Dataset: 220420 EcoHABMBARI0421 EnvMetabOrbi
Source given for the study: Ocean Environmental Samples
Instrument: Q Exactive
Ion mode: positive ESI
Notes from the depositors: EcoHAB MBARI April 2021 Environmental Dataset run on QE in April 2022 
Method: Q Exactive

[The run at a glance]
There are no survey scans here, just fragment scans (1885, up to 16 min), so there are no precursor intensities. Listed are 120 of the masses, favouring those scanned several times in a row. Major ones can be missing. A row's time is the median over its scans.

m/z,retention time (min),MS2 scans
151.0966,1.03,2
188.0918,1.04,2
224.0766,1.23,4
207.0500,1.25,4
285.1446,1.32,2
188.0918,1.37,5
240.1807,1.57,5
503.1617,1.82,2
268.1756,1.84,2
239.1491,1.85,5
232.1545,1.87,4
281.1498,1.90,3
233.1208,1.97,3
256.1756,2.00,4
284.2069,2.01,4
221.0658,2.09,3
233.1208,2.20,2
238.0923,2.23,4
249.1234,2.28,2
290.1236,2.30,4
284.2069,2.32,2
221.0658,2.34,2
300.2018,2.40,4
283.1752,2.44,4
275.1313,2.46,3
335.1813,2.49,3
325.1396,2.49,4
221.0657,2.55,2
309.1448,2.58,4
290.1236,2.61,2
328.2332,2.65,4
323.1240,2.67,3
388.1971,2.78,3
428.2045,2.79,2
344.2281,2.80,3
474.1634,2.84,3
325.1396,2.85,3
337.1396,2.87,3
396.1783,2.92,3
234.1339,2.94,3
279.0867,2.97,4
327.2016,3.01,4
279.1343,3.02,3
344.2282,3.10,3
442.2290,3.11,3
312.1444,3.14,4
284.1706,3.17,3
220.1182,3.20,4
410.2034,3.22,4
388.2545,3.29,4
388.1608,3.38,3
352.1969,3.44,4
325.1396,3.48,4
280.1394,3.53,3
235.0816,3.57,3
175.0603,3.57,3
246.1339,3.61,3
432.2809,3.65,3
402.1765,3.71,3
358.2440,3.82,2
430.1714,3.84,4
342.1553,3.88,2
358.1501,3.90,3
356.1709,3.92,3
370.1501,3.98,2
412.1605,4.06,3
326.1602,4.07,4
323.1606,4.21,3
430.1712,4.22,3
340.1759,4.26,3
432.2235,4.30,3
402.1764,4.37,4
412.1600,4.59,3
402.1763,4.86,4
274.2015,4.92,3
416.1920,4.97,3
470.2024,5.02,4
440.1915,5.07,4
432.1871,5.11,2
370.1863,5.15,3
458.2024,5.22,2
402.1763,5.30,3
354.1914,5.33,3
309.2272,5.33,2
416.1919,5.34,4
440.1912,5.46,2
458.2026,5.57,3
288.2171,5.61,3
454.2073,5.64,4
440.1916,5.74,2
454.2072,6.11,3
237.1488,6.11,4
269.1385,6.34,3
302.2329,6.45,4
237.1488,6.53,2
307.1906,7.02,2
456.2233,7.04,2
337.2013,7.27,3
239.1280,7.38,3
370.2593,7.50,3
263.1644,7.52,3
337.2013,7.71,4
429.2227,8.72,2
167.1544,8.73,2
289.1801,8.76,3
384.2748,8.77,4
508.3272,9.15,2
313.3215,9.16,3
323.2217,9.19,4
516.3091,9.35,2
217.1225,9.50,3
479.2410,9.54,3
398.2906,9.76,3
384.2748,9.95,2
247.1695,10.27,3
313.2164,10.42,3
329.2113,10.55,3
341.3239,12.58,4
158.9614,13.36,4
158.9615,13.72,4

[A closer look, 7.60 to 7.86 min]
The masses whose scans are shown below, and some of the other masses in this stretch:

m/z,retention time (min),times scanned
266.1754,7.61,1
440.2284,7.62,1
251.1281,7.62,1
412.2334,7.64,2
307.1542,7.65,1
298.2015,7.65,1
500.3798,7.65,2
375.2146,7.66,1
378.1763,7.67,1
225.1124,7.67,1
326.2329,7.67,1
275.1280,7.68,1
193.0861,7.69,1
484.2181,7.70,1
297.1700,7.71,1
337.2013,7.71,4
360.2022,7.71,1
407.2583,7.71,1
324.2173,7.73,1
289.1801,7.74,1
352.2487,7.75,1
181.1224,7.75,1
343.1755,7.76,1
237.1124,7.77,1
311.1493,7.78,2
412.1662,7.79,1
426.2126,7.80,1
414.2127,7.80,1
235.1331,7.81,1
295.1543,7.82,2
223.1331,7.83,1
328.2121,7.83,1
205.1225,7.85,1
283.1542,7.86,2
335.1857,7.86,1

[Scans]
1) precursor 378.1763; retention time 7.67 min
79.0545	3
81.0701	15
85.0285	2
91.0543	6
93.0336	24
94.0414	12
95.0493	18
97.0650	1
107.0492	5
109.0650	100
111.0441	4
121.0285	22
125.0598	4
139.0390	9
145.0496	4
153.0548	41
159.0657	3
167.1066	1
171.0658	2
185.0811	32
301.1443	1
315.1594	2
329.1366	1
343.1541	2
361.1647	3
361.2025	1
Fragments: 153.0548 C8H9O3+, 109.0650 C7H9O+. Ion C16H28NO9+, likely [M+NH4]+ of C16H24O9; structure open. Confidence 0.87.

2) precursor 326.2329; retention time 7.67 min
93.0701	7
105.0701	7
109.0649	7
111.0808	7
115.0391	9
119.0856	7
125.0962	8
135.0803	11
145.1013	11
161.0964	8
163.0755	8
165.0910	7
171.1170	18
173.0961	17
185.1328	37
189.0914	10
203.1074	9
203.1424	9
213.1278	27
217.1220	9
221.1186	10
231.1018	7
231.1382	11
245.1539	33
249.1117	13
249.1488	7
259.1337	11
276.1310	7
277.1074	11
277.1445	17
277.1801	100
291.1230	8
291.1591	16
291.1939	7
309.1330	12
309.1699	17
Composition C18H32NO4+; not identified further. Confidence 0.94.

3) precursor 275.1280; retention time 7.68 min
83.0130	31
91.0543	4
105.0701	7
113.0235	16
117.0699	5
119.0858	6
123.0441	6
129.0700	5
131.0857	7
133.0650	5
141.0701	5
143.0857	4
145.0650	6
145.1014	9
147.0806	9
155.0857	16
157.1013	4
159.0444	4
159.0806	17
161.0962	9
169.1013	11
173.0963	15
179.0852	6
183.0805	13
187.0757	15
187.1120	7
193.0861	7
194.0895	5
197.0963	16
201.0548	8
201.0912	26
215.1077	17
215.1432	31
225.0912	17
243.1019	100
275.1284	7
Composition C16H19O4+; not identified further. Confidence 1.00.

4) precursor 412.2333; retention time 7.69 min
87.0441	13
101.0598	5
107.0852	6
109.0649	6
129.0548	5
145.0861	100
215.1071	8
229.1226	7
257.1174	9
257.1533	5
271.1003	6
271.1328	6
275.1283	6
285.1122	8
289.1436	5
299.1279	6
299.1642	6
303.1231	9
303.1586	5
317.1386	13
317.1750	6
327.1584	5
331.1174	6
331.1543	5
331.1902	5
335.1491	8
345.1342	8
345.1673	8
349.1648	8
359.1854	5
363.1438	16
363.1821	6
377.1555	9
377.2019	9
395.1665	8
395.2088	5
Ion C21H34NO7+, likely [M+NH4]+ of C21H30O7; structure open. Confidence 0.95.

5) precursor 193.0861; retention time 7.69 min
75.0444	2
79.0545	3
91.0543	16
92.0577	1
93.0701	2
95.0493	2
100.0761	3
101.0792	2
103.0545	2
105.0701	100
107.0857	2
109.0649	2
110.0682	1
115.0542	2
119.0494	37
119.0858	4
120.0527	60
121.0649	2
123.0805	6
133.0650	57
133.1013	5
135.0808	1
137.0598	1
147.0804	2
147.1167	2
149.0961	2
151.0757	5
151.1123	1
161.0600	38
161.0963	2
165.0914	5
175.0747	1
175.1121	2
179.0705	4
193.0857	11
Composition C11H13O3+; not identified further. Confidence 1.00.

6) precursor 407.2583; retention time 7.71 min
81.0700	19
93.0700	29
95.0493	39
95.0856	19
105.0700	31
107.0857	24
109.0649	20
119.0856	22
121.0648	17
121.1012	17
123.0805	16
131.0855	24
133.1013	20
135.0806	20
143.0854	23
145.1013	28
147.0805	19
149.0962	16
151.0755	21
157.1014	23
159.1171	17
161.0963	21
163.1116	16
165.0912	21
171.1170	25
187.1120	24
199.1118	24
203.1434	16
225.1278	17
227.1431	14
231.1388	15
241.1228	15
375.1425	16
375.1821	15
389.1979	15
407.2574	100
Assigned ions: 105.0700 C8H9+, 95.0493 C6H7O+, 93.0700 C7H9+. Best ion formula, uncertain: C27H35O3+. Confidence 0.66.

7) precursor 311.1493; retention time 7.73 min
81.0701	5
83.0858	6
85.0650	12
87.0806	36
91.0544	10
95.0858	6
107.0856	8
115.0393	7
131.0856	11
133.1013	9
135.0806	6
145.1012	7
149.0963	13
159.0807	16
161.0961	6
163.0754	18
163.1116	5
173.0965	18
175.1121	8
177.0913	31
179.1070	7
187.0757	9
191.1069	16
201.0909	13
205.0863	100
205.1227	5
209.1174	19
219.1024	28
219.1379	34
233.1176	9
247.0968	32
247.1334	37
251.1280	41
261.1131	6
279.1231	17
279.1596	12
Ion C16H23O6+, likely [M+H]+ of C16H22O6; structure open. Confidence 0.94.
Structure candidates for C16H22O6 [M+H]+, most likely first:
- COC(=O)CCc1oc(CCCC(C)=O)c(C)c1C(=O)OC (0.15)
- trimethyl 6,7-dimethylidenecyclooctane-1,1,4-tricarboxylate, C=C1CC(C(=O)OC)CCC(C(=O)OC)(C(=O)OC)CC1=C (0.03)
- none of these (0.82)

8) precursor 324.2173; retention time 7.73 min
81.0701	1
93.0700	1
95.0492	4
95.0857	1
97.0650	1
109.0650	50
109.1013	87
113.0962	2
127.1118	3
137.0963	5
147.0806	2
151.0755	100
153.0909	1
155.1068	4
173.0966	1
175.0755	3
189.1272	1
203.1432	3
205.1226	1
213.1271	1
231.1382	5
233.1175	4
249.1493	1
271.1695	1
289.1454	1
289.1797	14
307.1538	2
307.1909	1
Composition C18H30NO4+; not identified further. Confidence 1.00.

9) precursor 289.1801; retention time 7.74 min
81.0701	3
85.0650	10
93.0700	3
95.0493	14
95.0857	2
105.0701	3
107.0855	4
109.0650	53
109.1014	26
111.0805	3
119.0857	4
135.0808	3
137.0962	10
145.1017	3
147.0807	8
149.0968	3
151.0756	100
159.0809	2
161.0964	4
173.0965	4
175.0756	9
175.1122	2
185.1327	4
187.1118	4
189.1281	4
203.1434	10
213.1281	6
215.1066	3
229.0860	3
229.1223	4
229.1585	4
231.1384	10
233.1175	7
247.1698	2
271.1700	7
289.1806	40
Assigned product ions: 151.0756 C9H11O2+, 109.1014 C8H13+, 109.0650 C7H9O+, 95.0493 C6H7O+. Composition C18H25O3+; not identified further. Confidence 1.00.

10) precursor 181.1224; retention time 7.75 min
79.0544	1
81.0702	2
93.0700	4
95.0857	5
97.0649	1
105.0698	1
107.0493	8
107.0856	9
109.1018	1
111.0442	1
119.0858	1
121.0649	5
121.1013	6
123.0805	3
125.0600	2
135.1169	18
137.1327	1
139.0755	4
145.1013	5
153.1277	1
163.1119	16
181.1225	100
Neutral losses: H2O (water) to 163.1119, CH2O2 (formic acid (or H2O + CO)) to 135.1169, C3H6O2 (methyl acetate or propionic acid) to 107.0856. Neutral formula C11H16O2 ([M+H]+); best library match Dihydroactinidiolide, SMILES CC1(C)CCCC2(C)OC(=O)C=C12. (Organoheterocyclic compounds / Benzofurans)

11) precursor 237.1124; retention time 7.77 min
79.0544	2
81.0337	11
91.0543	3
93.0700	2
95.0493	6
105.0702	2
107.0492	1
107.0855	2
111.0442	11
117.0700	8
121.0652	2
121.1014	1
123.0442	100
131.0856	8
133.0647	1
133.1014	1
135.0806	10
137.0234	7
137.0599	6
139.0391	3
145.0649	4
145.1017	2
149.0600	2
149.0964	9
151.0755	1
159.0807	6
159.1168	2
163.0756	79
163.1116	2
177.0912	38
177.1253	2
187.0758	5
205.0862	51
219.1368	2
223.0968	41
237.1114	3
Fragments: 223.0968 C12H15O4+, 205.0862 C12H13O3+, 177.0912 C11H13O2+, 163.0756 C10H11O2+, 123.0442 C7H7O2+, 81.0337 C5H5O+. Composition C13H17O4+; not identified further. Confidence 1.00.

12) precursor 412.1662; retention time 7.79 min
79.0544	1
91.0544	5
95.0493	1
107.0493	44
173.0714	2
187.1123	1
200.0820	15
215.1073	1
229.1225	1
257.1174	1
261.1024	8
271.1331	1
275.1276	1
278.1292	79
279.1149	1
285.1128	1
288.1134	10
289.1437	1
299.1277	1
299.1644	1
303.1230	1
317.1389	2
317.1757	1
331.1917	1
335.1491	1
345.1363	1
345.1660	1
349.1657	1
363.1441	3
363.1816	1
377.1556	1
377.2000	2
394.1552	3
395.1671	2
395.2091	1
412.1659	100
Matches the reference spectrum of Coelenteramide. Formula C25H21N3O3, ion [M+H]+, structure c1cc(O)ccc1-c1cnc(NC(=O)Cc2ccc(O)cc2)c(Cc2ccccc2)n1. Compound class: Benzene and substituted derivatives.

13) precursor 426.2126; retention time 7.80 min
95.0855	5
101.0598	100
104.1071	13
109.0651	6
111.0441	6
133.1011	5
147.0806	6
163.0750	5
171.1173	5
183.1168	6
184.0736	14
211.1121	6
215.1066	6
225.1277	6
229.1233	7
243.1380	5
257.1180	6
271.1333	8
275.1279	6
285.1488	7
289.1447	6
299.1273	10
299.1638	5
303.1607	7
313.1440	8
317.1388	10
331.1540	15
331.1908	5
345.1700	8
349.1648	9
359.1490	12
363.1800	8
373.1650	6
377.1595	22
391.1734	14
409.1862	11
Ion C21H32NO8+, likely [M+NH4]+ of C21H28O8; structure open. Confidence 0.96.

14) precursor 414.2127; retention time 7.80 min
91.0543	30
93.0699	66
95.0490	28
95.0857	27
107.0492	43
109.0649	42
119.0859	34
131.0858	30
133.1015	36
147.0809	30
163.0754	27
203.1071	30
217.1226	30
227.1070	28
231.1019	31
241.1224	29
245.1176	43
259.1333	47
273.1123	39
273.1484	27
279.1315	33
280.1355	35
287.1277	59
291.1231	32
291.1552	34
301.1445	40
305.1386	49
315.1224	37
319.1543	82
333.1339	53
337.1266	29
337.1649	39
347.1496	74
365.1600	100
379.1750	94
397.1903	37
Peaks explained: 379.1750 C20H27O7+, 365.1600 C19H25O7+. Composition C20H32NO8+; not identified further. Confidence 1.00.

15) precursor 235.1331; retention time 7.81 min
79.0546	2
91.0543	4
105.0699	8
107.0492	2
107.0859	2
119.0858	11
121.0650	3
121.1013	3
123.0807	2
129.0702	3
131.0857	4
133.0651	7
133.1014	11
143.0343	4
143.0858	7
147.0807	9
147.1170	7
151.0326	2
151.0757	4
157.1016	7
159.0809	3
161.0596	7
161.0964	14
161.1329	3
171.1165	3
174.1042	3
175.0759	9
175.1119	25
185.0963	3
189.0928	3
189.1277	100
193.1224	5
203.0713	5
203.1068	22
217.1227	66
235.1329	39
Assigned product ions: 217.1227 C14H17O2+, 203.1068 C13H15O2+, 189.1277 C13H17O+, 175.1119 C12H15O+. Composition C14H19O3+; not identified further. Confidence 1.00.

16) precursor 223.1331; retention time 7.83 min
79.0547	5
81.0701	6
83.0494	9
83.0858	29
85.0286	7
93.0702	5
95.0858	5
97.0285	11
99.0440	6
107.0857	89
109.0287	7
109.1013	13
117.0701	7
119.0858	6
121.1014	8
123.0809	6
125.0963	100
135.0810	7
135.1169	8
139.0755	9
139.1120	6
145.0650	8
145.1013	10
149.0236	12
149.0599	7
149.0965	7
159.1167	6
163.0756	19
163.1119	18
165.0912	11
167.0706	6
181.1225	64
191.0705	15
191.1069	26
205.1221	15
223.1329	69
Composition C13H19O3+; not identified further. Confidence 1.00.

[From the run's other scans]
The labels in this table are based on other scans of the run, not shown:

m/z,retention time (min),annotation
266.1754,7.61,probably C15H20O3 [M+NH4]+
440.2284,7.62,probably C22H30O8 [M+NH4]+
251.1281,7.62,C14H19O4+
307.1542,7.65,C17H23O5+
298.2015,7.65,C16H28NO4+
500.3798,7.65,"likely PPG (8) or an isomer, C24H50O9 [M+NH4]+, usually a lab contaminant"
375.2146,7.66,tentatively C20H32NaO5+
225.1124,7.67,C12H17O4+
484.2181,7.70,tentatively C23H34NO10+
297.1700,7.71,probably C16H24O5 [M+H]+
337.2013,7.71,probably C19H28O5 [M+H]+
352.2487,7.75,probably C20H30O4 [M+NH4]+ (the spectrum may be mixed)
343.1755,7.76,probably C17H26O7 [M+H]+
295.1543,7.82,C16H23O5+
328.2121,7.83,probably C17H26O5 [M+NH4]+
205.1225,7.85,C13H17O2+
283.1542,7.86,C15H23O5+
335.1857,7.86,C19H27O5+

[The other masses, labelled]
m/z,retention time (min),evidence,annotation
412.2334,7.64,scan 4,probably C21H30O7 [M+NH4]+
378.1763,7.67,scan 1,probably C16H24O9 [M+NH4]+
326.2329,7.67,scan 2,C18H32NO4+
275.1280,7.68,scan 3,C16H19O4+
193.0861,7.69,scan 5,C11H13O3+
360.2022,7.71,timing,probably [M+NH4]+ of the molecule that gives 343.1755 (C17H26O7)
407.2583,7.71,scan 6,tentatively C27H35O3+
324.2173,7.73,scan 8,C18H30NO4+
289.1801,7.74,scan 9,C18H25O3+
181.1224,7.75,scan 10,"putatively Dihydroactinidiolide, C11H16O2 [M+H]+"
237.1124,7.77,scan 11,C13H17O4+
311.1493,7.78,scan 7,probably C16H22O6 [M+H]+
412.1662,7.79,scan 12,"putatively Coelenteramide, C25H21N3O3 [M+H]+"
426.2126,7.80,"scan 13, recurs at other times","probably C21H28O8 [M+NH4]+ (perhaps background, or a peak's tail)"
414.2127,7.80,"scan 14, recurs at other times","C20H32NO8+ (perhaps background, or a peak's tail)"
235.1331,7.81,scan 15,C14H19O3+
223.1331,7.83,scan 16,C13H19O3+

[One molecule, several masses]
- At 7.76 min, 2 masses probably come from one molecule, C17H26O7: 343.1755 [M+H]+ and 360.2022 [M+NH4]+.